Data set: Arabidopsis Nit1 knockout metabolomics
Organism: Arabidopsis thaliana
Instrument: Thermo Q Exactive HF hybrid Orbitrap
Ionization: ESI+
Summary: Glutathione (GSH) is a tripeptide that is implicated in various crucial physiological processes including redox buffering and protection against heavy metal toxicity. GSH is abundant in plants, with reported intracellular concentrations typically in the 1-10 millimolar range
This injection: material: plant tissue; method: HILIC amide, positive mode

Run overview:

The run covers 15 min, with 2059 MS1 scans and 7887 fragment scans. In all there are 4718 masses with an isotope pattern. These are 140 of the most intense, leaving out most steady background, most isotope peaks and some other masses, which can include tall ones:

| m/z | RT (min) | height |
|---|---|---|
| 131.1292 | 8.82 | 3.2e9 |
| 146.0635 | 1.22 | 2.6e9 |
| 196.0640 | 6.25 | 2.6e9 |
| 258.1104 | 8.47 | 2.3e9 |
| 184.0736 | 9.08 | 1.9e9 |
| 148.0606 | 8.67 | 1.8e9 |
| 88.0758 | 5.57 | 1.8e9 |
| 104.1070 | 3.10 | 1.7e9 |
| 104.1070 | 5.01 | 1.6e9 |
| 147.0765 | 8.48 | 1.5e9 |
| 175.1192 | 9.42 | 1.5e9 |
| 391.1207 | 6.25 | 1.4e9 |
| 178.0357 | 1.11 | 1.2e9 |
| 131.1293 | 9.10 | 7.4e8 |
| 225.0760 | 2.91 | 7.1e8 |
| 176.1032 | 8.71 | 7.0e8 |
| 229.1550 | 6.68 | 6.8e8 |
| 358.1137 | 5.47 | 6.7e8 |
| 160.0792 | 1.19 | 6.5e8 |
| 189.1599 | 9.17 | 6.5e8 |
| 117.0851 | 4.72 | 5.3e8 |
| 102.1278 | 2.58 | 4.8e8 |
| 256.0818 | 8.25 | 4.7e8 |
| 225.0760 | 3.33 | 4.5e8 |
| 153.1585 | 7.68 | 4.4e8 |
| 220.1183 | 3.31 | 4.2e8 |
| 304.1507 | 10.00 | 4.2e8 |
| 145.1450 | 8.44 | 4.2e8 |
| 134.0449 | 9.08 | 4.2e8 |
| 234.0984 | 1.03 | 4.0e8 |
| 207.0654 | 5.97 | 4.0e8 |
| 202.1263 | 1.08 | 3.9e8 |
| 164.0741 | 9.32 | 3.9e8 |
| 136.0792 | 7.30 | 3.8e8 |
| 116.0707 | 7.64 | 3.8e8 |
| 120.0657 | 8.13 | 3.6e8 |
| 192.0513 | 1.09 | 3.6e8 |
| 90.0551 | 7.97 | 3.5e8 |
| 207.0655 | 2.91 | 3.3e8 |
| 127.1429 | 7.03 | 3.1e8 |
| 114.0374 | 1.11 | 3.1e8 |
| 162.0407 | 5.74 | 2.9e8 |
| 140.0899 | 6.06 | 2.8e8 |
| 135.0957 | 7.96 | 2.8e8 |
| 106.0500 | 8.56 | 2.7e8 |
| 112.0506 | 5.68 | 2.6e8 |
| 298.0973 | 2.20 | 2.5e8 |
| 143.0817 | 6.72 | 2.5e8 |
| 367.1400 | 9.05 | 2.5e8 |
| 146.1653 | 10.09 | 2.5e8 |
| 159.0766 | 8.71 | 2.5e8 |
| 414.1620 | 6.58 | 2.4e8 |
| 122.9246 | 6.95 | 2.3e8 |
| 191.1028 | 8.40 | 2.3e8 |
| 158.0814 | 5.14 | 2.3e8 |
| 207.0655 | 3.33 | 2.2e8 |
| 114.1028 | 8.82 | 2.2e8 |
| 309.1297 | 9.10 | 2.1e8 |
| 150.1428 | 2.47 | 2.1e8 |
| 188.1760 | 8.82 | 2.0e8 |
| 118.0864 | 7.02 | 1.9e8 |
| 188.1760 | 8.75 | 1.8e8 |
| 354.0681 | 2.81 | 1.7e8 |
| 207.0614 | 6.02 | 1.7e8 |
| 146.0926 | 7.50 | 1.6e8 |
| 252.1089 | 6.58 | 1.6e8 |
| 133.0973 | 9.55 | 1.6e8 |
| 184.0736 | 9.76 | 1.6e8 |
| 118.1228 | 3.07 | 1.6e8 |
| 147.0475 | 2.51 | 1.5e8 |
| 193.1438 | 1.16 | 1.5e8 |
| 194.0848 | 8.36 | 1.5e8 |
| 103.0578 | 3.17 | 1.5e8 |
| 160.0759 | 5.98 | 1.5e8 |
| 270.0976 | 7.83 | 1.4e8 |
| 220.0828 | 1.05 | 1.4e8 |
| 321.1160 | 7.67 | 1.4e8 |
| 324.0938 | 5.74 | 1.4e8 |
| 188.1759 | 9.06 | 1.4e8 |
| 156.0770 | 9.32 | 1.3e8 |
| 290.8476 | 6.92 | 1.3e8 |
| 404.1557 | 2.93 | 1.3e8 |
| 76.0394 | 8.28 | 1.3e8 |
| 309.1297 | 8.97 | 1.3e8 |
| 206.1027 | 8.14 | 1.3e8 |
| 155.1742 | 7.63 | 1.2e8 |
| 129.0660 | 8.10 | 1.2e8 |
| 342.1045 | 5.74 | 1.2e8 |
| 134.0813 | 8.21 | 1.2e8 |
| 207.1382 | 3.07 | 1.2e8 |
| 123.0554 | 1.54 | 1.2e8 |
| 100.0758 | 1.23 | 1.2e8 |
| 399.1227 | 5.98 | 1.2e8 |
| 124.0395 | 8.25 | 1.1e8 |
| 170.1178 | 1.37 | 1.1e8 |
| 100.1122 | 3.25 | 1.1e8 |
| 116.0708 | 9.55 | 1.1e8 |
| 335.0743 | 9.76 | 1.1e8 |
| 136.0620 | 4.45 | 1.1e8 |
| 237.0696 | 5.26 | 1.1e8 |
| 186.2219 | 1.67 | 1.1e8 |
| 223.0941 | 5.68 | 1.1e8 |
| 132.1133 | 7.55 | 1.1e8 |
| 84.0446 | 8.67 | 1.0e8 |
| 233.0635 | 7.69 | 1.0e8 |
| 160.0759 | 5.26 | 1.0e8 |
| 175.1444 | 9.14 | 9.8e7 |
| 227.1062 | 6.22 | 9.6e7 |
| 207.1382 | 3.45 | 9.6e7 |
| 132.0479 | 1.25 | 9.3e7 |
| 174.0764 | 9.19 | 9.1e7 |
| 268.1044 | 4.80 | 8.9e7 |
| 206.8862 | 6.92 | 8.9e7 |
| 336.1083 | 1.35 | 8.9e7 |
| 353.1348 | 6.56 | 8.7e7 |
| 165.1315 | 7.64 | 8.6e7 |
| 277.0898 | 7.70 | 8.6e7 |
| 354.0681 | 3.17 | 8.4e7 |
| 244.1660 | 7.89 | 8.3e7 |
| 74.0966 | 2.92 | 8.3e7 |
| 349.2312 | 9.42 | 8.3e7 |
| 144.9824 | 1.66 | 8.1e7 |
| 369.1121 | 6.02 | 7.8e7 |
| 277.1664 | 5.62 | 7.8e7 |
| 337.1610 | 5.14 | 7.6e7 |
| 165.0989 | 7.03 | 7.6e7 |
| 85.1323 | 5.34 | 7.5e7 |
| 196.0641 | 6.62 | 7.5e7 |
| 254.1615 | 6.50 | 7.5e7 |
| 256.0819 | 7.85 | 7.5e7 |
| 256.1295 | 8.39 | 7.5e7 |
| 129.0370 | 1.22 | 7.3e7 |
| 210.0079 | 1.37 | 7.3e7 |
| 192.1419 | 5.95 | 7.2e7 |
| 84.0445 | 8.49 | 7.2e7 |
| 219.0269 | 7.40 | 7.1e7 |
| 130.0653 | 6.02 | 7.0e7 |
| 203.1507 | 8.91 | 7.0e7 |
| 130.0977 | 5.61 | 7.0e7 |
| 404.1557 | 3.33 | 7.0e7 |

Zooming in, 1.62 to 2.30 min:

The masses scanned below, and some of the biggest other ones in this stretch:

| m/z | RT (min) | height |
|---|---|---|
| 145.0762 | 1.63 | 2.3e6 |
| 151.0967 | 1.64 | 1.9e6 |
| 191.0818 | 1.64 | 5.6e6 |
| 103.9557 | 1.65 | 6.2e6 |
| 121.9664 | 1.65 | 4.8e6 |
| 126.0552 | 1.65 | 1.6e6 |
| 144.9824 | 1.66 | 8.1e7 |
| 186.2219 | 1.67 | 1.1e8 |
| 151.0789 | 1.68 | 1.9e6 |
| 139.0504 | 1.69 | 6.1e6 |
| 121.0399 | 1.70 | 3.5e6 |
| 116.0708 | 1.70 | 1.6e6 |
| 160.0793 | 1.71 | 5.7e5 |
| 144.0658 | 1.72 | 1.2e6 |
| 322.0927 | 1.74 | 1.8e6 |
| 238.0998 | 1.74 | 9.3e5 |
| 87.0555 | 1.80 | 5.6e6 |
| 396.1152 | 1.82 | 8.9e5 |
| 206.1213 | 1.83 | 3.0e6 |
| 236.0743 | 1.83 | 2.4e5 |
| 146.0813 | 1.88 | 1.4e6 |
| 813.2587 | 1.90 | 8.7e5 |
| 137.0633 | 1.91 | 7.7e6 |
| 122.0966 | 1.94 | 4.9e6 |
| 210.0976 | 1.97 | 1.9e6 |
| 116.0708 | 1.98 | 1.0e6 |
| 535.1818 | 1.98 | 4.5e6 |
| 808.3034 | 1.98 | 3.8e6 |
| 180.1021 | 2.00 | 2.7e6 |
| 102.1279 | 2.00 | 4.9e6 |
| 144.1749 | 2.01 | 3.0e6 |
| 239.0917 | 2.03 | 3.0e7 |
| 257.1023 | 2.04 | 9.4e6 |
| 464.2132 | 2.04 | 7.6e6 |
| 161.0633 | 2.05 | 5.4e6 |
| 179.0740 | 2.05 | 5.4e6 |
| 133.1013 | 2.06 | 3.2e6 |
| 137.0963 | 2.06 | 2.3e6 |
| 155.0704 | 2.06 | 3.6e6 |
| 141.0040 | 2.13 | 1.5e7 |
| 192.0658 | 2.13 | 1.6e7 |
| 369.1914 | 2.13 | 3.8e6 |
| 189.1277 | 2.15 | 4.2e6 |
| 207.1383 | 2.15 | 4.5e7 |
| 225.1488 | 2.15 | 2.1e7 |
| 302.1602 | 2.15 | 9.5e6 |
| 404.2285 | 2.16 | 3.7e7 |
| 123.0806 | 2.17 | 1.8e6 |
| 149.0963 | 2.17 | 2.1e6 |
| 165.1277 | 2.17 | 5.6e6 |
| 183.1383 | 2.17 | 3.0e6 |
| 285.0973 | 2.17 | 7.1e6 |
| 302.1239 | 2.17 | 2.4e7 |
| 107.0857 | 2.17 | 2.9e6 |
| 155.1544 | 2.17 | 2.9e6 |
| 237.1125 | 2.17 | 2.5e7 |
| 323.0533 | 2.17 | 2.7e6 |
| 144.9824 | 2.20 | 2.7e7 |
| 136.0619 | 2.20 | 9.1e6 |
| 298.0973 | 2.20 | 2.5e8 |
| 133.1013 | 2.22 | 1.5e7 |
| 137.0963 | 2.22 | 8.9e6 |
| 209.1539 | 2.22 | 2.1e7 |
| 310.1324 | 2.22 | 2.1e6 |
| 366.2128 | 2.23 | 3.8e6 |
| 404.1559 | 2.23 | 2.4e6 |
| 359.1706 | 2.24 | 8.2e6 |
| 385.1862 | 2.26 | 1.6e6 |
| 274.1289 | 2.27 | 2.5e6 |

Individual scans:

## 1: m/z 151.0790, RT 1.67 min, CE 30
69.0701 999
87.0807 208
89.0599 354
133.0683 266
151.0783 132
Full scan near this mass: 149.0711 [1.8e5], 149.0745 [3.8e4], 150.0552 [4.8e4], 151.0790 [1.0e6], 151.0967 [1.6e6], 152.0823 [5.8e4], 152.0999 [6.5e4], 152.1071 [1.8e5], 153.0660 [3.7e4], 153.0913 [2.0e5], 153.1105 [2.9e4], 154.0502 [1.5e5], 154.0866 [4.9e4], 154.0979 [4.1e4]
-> C6H15O2S+; most likely C6H14O2S as [M+H]+. No structure assigned.
Ranked candidates for C6H14O2S [M+H]+: 19% 5-methylsulfinylpentan-1-ol, CS(=O)CCCCCO | 7% 2-methyl-4-methylsulfinylbutan-2-ol, CS(=O)CCC(C)(C)O | 3% CC(O)CCC[S+](C)[O-] (in silico) | 3% CCCC(O)C[S+](C)[O-] (in silico) | 68% none of these
Assigned peaks: 151.0783 = precursor | 133.0683 = C6H13OS+ (H2O lost) | 89.0599 = C4H9O2+ (C2H6S lost) | 87.0807 = C5H11O+ (CH4OS lost) | 69.0701 = C5H9+

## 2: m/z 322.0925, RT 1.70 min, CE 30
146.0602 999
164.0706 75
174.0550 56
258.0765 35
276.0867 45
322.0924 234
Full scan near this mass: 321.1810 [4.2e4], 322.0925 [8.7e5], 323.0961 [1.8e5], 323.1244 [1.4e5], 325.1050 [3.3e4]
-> Composition C15H16NO7+; not identified further.
Ranked candidates: 8% O=C1OC2C(O)COC2(O)C1(O)Cc1c[nH]c2cccc(O)c12 as [M+H]+ (in silico) | 3% O=C(OC1=C(CO)N=C2C=CC=CC21)C1OC(O)(CO)C(O)C1O as [M+H-H2O]+ | 89% none of these
Assigned peaks: 322.0924 = precursor | 276.0867 = C14H14NO5+ (CH2O2 lost) | 174.0550 = C10H8NO2+ | 164.0706 = C9H10NO2+ | 146.0602 = C9H8NO+

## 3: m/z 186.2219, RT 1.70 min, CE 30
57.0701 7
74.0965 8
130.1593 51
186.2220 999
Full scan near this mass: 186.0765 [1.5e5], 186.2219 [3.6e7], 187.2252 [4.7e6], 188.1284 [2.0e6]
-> Composition C12H28N+; not identified further.
Assigned peaks: 186.2220 = precursor | 130.1593 = C8H20N+ (C4H8 lost) | 74.0965 = C4H12N+ | 57.0701 = C4H9+

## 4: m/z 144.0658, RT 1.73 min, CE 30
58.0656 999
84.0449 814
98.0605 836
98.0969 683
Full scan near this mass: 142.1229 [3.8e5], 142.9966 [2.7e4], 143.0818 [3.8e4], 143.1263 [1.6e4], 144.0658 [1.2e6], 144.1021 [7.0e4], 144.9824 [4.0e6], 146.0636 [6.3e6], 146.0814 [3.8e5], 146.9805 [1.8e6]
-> Composition C6H10NO3+; not identified further.
Assigned peaks: 98.0605 = C5H8NO+ (CH2O2 lost) | 84.0449 = C4H6NO+ (C2H4O2 lost) | 58.0656 = C3H8N+ (C3H2O3 lost)

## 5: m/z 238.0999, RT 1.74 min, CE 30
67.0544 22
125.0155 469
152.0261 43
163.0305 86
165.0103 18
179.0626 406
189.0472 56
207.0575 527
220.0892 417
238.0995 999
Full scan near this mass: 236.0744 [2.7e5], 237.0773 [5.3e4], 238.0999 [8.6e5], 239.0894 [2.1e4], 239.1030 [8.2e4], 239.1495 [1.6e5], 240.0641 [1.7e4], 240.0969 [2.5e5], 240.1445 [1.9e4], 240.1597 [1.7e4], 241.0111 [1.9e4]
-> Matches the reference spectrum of Ketamine. Formula C13H16ClNO, ion [M+H]+, structure CNC1(c2ccccc2Cl)CCCCC1=O.
Assigned peaks: 238.0995 = precursor | 220.0892 = C13H15ClN+ (H2O lost) | 207.0575 = C12H12ClO+ (CH5N lost) | 189.0472 = C12H10Cl+ | 179.0626 = C11H12Cl+ (C2H5NO lost) | 163.0305 = C10H8Cl+ (C3H9NO lost) | 152.0261 = C8H7ClN+ (C5H10O lost) | 125.0155 = C7H6Cl+ chlorobenzyl | 67.0544 = C5H7+

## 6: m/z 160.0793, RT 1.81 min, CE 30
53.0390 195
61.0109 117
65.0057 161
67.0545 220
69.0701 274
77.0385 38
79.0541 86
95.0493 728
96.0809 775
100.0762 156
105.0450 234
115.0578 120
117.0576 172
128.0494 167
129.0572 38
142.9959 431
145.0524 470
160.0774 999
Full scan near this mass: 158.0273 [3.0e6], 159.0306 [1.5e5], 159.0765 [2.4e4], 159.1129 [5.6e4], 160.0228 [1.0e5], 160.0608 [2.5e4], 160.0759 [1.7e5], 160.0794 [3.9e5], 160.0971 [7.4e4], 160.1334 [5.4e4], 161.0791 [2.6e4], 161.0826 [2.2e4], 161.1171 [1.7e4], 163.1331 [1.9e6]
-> Low-mass fragments fit 100.0762 C5H10NO+, 96.0809 C6H10N+, 69.0701 C5H9+, 67.0545 C5H7+, 53.0390 C4H5+. The spectrum may be mixed.

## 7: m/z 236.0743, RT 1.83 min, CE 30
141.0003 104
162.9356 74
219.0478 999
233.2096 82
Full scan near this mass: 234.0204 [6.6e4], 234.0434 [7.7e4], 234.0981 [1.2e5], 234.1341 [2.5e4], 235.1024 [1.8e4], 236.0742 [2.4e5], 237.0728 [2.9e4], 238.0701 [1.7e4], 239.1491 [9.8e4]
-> Composition C12H14NO2S+; not identified further.
Assigned peaks: 219.0478 = C12H11O2S+ (NH3 lost) | 141.0003 = C6H5O2S+ (C6H9N lost)

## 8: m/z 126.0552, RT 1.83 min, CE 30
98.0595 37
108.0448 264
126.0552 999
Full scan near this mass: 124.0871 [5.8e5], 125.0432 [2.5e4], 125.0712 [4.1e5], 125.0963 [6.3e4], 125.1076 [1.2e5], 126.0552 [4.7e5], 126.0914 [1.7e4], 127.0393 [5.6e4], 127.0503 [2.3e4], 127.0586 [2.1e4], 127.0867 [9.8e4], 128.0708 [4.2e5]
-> C6H8NO2+; most likely C6H7NO2 as [M+H]+. No structure assigned.
Assigned peaks: 126.0552 = precursor | 108.0448 = C6H6NO+ (H2O lost) | 98.0595 = C5H8NO+ (CO lost)

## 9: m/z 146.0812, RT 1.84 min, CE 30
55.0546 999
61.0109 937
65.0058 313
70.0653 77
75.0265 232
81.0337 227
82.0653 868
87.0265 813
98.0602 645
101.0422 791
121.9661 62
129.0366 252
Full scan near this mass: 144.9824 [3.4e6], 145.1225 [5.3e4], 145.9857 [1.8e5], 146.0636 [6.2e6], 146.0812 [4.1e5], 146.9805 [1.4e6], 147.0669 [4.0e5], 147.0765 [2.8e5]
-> Tentatively N-Isobutyrylglycine, CC(C)C(=O)NCC(=O)O or a related isomer (C6H11NO3, [M+H]+). The spectrum may be mixed.

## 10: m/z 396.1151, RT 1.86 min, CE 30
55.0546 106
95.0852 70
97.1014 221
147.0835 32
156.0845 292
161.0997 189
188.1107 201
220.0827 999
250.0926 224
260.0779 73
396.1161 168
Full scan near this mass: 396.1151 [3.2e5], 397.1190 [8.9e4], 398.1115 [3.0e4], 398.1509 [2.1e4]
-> Formula candidates: C15H26NO7S2+, score 0.12. Precursor loses C6H8O6 to 220.0827. Low-mass fragments fit 97.1014 C7H13+, 95.0852 C7H11+, 55.0546 C4H7+.

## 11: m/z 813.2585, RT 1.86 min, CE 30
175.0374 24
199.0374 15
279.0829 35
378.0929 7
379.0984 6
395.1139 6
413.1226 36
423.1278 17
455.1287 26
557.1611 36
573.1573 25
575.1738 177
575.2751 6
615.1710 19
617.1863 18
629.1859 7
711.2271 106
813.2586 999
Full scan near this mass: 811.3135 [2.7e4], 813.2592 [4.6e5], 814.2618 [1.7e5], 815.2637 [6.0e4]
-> C38H46NaO18+; most likely C38H46O18 as [M+Na]+. No structure assigned. Another ion of the same compound would help confirm this.
Assigned peaks: 813.2586 = precursor | 711.2271 = C34H40NaO15+ | 575.1738 = C26H32NaO13+ | 573.1573 = C26H30NaO13+ | 423.1278 = C18H24NaO10+ | 413.1226 = C22H21O8+ | 199.0374 = C10H8NaO3+ | 175.0374 = C8H8NaO3+

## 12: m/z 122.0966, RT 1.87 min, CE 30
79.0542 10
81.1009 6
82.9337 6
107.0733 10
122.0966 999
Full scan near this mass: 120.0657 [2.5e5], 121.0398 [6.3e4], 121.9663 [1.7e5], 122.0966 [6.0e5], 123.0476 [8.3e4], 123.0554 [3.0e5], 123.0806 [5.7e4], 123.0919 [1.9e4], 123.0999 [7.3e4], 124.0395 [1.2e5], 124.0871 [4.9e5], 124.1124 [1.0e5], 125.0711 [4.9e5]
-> C8H12N+; most likely C8H11N as [M+H]+. No structure assigned.
Ranked candidates for C8H11N [M+H]+: 34% 3,5-Xylidine, Cc1cc(C)cc(N)c1 | 13% 2,5-Xylidine, Cc1ccc(C)c(N)c1 | 10% 2,3-Xylidine, Cc1cccc(N)c1C | 8% 2,4,6-Trimethylpyridine, Cc1cc(C)nc(C)c1 | 35% none of these
Assigned peaks: 122.0966 = precursor | 107.0733 = C7H9N+• | 79.0542 = C6H7+ (C2H5N lost)

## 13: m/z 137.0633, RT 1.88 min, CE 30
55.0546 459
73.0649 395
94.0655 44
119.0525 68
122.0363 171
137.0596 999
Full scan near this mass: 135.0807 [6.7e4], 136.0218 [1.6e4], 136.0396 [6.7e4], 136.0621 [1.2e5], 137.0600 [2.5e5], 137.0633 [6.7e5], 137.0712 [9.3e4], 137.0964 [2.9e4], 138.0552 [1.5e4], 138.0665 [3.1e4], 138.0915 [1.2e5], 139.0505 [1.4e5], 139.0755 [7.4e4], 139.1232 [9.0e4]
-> Precursor loses H2O to 119.0525. Low-mass fragments fit 73.0649 C4H9O+.

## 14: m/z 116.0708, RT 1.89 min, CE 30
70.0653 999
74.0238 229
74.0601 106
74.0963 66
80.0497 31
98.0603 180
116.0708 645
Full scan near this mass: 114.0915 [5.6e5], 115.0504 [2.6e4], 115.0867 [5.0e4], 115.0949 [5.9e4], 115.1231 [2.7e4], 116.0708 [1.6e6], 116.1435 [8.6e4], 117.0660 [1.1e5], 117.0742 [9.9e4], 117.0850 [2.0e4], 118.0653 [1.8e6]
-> [M+H]+ of C5H9NO2, probably Proline, O=C(O)C1CCCN1.
Ranked candidates for C5H9NO2 [M+H]+: 86% Proline, O=C(O)C1CCCN1 | 14% none of these
Assigned peaks: 116.0708 = precursor | 98.0603 = C5H8NO+ (H2O lost) | 74.0601 = C3H8NO+ (C2H2O lost) | 74.0238 = C2H4NO2+ (C3H6 lost) | 70.0653 = C4H8N+ pyrrolinium (proline/pyrrolidine immonium)

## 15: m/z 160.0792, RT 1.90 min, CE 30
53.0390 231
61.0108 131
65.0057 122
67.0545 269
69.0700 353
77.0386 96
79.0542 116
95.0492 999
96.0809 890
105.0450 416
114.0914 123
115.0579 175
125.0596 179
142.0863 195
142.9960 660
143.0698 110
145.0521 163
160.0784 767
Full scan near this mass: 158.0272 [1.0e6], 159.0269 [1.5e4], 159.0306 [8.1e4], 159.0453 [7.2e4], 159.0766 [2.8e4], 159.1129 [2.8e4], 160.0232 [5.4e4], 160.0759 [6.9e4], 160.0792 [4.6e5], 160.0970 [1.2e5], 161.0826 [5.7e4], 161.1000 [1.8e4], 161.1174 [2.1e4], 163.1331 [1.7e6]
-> Tentatively 6-methylsulfinylhexanenitrile, C[S+]([O-])CCCCCC#N or a related isomer (C7H13NOS, [M+H]+).
Ranked candidates for C7H13NOS [M+H]+: 37% 6-methylsulfinylhexanenitrile, C[S+]([O-])CCCCCC#N | 7% 6-(methylthio)hexanenitrile oxide, CSCCCCCC#[N+][O-] | 56% none of these
Assigned peaks: 160.0784 = precursor | 115.0579 = C6H11S+ (CH3NO lost) | 114.0914 = C6H12NO+ (CH2S lost) | 96.0809 = C6H10N+ (CH4OS lost) | 95.0492 = C6H7O+ | 79.0542 = C6H7+ | 77.0386 = C6H5+ | 69.0700 = C5H9+ (C2H5NOS lost) | 67.0545 = C5H7+ (C2H7NOS lost) | 65.0057 = CH5OS+ (C6H9N lost) | 61.0108 = C2H5S+ (C5H9NO lost) | 53.0390 = C4H5+

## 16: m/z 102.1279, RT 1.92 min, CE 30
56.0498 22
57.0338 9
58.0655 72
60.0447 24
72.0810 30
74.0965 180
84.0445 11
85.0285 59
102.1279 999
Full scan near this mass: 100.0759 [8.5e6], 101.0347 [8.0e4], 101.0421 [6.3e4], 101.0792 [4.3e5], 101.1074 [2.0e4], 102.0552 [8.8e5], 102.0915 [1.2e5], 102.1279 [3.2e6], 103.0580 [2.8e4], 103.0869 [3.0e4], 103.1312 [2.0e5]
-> [M+H]+ of C6H15N, probably Triethylamine, CCN(CC)CC.
Ranked candidates for C6H15N [M+H]+: 70% Triethylamine, CCN(CC)CC | 5% hexylamine, CCCCCCN | 25% none of these
Assigned peaks: 102.1279 = precursor | 74.0965 = C4H12N+ (C2H4 lost) | 72.0810 = C4H10N+ (C2H6 lost) | 58.0655 = C3H8N+ (C3H8 lost)

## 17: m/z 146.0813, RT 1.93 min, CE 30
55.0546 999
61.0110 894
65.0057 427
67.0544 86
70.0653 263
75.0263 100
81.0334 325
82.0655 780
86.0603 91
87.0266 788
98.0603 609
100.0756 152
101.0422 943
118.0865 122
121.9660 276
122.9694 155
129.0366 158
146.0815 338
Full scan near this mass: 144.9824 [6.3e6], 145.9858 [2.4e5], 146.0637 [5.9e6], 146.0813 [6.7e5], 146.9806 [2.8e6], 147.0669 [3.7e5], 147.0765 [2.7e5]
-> Tentatively N-Isobutyrylglycine, CC(C)C(=O)NCC(=O)O or a related isomer (C6H11NO3, [M+H]+). The spectrum may be mixed.

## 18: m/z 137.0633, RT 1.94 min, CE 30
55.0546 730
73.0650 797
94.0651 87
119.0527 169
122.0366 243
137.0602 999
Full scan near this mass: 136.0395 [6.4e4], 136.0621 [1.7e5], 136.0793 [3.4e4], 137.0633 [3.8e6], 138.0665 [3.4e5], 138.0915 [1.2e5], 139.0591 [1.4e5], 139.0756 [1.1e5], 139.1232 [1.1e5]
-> Precursor loses H2O to 119.0527. Low-mass fragments fit 73.0650 C4H9O+.

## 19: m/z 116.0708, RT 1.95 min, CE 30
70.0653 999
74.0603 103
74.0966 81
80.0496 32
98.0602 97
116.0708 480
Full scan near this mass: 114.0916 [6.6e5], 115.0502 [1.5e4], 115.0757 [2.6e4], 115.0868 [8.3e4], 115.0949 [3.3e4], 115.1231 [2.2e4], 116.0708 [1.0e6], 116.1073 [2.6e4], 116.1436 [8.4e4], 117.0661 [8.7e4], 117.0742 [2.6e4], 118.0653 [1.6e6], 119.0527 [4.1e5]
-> Likely Proline, O=C(O)C1CCCN1 or a close isomer (C5H9NO2, [M+H]+).
Ranked candidates for C5H9NO2 [M+H]+: 39% Proline, O=C(O)C1CCCN1 | 3% 2-(prop-1-enylamino)acetic acid, CC=CNCC(=O)O | 58% none of these
Assigned peaks: 116.0708 = precursor | 98.0602 = C5H8NO+ (H2O lost) | 74.0603 = C3H8NO+ (C2H2O lost) | 70.0653 = C4H8N+ (CH2O2 lost)

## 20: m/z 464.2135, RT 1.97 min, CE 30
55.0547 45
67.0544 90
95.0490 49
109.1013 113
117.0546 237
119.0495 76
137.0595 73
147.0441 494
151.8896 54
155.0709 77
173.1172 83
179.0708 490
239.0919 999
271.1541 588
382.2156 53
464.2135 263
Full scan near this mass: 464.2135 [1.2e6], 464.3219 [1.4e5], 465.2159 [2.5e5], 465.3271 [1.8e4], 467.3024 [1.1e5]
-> Tentative composition C20H34NO11+.
Assigned peaks: 464.2135 = precursor | 271.1541 = C14H23O5+ | 239.0919 = C12H15O5+ | 179.0708 = C10H11O3+ | 173.1172 = C9H17O3+ | 155.0709 = C8H11O3+ | 147.0441 = C9H7O2+ | 137.0595 = C8H9O2+ | 119.0495 = C8H7O+ | 117.0546 = C5H9O3+ | 109.1013 = C8H13+ | 95.0490 = C6H7O+ | 67.0544 = C5H7+ | 55.0547 = C4H7+

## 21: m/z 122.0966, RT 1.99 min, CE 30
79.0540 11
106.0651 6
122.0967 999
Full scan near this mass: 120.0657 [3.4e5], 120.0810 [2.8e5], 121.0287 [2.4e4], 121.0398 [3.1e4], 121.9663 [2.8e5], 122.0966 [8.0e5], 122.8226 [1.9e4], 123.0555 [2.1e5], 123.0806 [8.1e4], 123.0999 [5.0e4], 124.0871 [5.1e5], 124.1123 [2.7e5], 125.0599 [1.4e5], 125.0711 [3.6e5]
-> C8H12N+; most likely C8H11N as [M+H]+. No structure assigned. A better scan would help confirm this.
Ranked candidates for C8H11N [M+H]+: 34% 2,4,6-Trimethylpyridine, Cc1cc(C)nc(C)c1 | 5% 3,5-Xylidine, Cc1cc(C)cc(N)c1 | 61% none of these
Assigned peaks: 122.0967 = precursor | 106.0651 = C7H8N+ (CH4 lost) | 79.0540 = C6H7+ (C2H5N lost)

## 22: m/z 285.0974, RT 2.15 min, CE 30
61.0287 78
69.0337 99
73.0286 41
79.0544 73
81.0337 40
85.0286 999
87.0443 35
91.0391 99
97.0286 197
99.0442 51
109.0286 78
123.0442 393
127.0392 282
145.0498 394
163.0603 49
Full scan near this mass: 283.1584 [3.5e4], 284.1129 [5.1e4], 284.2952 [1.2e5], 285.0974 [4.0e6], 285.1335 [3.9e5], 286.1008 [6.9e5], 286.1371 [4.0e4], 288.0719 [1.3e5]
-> Tentatively Benzoyl-beta-D-glucoside, O=C(OC1OC(CO)C(O)C(O)C1O)c1ccccc1 or a related isomer (C13H16O7, [M+H]+).
Assigned peaks: 163.0603 = C6H11O5+ | 145.0498 = C6H9O4+ | 127.0392 = C6H7O3+ | 123.0442 = C7H7O2+ | 109.0286 = C6H5O2+ | 99.0442 = C5H7O2+ | 97.0286 = C5H5O2+ | 91.0391 = C3H7O3+ | 85.0286 = C4H5O2+ | 81.0337 = C5H5O+ | 79.0544 = C6H7+ | 73.0286 = C3H5O2+ | 69.0337 = C4H5O+ | 61.0287 = C2H5O2+

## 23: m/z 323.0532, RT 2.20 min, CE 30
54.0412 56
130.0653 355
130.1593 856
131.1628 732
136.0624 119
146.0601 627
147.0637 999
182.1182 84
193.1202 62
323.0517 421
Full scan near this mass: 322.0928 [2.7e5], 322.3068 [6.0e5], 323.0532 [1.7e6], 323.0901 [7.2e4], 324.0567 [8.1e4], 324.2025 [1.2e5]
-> Elutes with scan 22, and together they fit one molecule, C13H16O7, as [M+H]+ there and [M+K]+ here. So this ion is probably C13H16KO7+.

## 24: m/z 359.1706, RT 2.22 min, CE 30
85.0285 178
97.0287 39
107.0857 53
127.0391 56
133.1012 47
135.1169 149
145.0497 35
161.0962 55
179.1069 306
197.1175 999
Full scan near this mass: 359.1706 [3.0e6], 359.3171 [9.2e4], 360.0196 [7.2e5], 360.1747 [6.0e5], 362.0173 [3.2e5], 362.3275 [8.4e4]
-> Tentatively CC1(C)CC(OC2OC(CO)C(O)C(O)C2O)CC2(C)OC(=O)C=C12 or a related isomer (C17H26O8, [M+H]+).
Assigned peaks: 197.1175 = C11H17O3+ | 179.1069 = C11H15O2+ | 161.0962 = C11H13O+ | 135.1169 = C10H15+ | 133.1012 = C10H13+ | 127.0391 = C6H7O3+ | 107.0857 = C8H11+ | 85.0285 = C4H5O2+

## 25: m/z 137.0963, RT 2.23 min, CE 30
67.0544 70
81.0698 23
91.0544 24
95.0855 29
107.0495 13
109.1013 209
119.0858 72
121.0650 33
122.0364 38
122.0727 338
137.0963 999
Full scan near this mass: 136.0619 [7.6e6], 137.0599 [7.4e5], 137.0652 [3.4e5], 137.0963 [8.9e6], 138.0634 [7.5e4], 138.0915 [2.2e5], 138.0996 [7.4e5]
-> Composition C9H13O+; not identified further.
Assigned peaks: 137.0963 = precursor | 122.0727 = C8H10O+• | 121.0650 = C8H9O+ (CH4 lost) | 119.0858 = C9H11+ (H2O lost) | 109.1013 = C8H13+ (CO lost) | 95.0855 = C7H11+ (C2H2O lost) | 91.0544 = C7H7+ (C2H6O lost) | 81.0698 = C6H9+ (C3H4O lost) | 67.0544 = C5H7+ (C4H6O lost)

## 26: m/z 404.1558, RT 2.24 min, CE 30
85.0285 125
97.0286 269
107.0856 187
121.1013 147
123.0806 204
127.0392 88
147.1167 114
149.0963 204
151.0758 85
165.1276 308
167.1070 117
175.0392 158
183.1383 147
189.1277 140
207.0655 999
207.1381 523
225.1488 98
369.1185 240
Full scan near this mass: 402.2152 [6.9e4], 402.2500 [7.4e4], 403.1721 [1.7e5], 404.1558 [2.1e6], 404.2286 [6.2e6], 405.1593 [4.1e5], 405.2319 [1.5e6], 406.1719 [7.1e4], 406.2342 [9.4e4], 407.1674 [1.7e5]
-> Tentatively Sinapoylhexoside, COc1cc(C=CC(=O)OC2OC(CO)C(O)C(O)C2O)cc(OC)c1O or a related isomer (C17H22O10, [M+NH4]+). The spectrum may be mixed.
Assigned peaks: 369.1185 = C17H21O9+ (H2O + NH3 lost) | 225.1488 = C13H21O3+ | 207.1381 = C13H19O2+ | 207.0655 = C11H11O4+ | 189.1277 = C13H17O+ | 183.1383 = C11H19O2+ | 175.0392 = C10H7O3+ | 167.1070 = C10H15O2+ | 165.1276 = C11H17O+ | 151.0758 = C9H11O2+ | 149.0963 = C10H13O+ | 147.1167 = C11H15+ | 127.0392 = C6H7O3+ | 123.0806 = C8H11O+ | 121.1013 = C9H13+ | 107.0856 = C8H11+ | 97.0286 = C5H5O2+ | 85.0285 = C4H5O2+

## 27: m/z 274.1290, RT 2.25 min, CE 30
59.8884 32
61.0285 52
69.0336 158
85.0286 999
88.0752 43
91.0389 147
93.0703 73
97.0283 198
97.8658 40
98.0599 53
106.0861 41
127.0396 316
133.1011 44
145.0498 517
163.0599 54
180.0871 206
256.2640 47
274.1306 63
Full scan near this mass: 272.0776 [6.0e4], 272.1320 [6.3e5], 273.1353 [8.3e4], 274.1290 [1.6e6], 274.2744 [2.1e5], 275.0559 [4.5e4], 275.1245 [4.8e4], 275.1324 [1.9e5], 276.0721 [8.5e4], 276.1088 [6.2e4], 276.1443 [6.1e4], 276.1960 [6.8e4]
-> Composition C12H20NO6+; not identified further. Likely class: Phenol ethers.
Assigned peaks: 274.1306 = precursor | 180.0871 = C6H14NO5+ (C6H6O lost) | 163.0599 = C6H11O5+ | 145.0498 = C6H9O4+ | 133.1011 = C10H13+ | 127.0396 = C6H7O3+ | 97.0283 = C5H5O2+ | 93.0703 = C7H9+ | 91.0389 = C3H7O3+ | 85.0286 = C4H5O2+ | 69.0336 = C4H5O+ | 61.0285 = C2H5O2+

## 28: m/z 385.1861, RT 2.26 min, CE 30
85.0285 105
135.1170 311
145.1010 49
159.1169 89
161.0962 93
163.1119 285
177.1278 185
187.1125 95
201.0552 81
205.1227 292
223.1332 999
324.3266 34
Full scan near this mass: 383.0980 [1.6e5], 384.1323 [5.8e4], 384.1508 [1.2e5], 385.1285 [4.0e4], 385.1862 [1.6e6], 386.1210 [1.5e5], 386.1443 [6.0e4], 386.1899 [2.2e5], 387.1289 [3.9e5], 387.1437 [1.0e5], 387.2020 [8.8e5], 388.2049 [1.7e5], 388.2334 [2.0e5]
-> C19H29O8+; most likely C19H28O8 as [M+H]+. No structure assigned.
Assigned peaks: 223.1332 = C13H19O3+ | 205.1227 = C13H17O2+ | 201.0552 = C12H9O3+ | 187.1125 = C13H15O+ | 177.1278 = C12H17O+ | 163.1119 = C11H15O+ | 161.0962 = C11H13O+ | 159.1169 = C12H15+ | 145.1010 = C11H13+ | 135.1170 = C10H15+ | 85.0285 = C4H5O2+

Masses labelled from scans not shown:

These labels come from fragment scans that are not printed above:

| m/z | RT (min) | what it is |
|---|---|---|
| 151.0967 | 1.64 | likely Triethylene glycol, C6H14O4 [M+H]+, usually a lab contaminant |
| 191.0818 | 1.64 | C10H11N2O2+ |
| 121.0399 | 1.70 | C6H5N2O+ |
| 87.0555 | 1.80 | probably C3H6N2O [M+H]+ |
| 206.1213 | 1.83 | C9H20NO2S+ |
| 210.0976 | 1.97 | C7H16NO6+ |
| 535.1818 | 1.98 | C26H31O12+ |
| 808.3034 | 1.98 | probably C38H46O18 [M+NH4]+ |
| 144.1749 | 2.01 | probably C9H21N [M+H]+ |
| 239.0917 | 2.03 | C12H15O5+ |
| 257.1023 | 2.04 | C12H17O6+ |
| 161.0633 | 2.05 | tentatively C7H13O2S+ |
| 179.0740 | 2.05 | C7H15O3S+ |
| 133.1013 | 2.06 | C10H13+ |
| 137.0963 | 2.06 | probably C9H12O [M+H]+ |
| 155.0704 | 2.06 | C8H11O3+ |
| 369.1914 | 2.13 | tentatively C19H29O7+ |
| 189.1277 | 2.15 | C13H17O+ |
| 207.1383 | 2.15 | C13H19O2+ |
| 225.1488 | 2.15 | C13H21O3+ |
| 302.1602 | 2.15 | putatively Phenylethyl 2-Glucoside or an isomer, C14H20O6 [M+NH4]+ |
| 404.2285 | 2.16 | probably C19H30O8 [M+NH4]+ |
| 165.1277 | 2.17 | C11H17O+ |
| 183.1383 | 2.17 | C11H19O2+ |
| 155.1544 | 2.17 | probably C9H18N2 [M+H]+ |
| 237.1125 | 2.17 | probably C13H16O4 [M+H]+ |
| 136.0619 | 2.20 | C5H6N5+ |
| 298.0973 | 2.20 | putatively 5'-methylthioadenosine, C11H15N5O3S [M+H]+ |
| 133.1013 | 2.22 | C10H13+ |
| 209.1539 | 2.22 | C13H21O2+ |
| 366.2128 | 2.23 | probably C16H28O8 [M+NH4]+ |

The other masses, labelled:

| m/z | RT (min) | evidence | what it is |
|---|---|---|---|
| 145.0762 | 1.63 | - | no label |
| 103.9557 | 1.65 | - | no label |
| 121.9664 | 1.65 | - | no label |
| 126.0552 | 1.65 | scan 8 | probably C6H7NO2 [M+H]+ |
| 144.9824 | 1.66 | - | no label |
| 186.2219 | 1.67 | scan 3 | C12H28N+ |
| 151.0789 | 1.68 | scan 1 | probably C6H14O2S [M+H]+ |
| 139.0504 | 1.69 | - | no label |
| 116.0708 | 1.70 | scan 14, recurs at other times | likely Proline, C5H9NO2 [M+H]+ (perhaps background, or a peak's tail) |
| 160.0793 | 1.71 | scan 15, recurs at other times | tentatively 6-methylsulfinylhexanenitrile or an isomer, C7H13NOS [M+H]+ (perhaps background, or a peak's tail) |
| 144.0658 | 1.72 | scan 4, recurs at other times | C6H10NO3+ (perhaps background, or a peak's tail) |
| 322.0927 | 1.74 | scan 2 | C15H16NO7+ |
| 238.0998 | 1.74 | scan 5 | putatively Ketamine, C13H16ClNO [M+H]+ |
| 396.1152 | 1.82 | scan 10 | no label |
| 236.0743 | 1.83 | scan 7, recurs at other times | C12H14NO2S+ (perhaps background, or a peak's tail) |
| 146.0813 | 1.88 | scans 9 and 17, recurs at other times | tentatively N-Isobutyrylglycine or an isomer, C6H11NO3 [M+H]+ (the spectrum may be mixed) (perhaps background, or a peak's tail) |
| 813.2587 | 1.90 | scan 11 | probably C38H46O18 [M+Na]+ |
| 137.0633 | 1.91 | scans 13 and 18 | no label |
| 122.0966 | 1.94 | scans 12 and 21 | probably C8H11N [M+H]+ |
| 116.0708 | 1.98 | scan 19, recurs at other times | likely Proline or an isomer, C5H9NO2 [M+H]+ (perhaps background, or a peak's tail) |
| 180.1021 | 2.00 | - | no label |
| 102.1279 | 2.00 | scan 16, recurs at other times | likely Triethylamine, C6H15N [M+H]+, usually a lab contaminant (perhaps background, or a peak's tail) |
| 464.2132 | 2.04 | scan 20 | tentatively C20H34NO11+ |
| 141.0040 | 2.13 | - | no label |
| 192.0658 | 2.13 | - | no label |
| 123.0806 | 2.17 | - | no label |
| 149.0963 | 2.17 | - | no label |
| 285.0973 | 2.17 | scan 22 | tentatively Benzoyl-beta-D-glucoside or an isomer, C13H16O7 [M+H]+ |
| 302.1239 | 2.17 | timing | probably [M+NH4]+ of the molecule that gives 285.0973 (tentatively Benzoyl-beta-D-glucoside or an isomer) |
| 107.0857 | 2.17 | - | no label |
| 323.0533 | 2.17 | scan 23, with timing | probably [M+K]+ of the molecule that gives 285.0973 (tentatively Benzoyl-beta-D-glucoside or an isomer) |
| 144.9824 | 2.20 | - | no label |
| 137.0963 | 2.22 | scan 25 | C9H13O+ |
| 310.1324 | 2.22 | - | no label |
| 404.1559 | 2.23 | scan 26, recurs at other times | tentatively Sinapoylhexoside or an isomer, C17H22O10 [M+NH4]+ (the spectrum may be mixed) (perhaps background, or a peak's tail) |
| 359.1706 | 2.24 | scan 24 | tentatively CC1(C)CC(OC2OC(CO)C(O)C(O)C2O)CC2(C)OC(=O)C=C12 or an isomer, C17H26O8 [M+H]+ |
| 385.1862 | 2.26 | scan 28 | probably C19H28O8 [M+H]+ |
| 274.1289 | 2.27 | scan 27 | C12H20NO6+ |

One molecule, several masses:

- At 2.17 min, 3 masses probably come from one molecule, tentatively Benzoyl-beta-D-glucoside or an isomer (C13H16O7): 285.0973 [M+H]+, 302.1239 [M+NH4]+ and 323.0533 [M+K]+.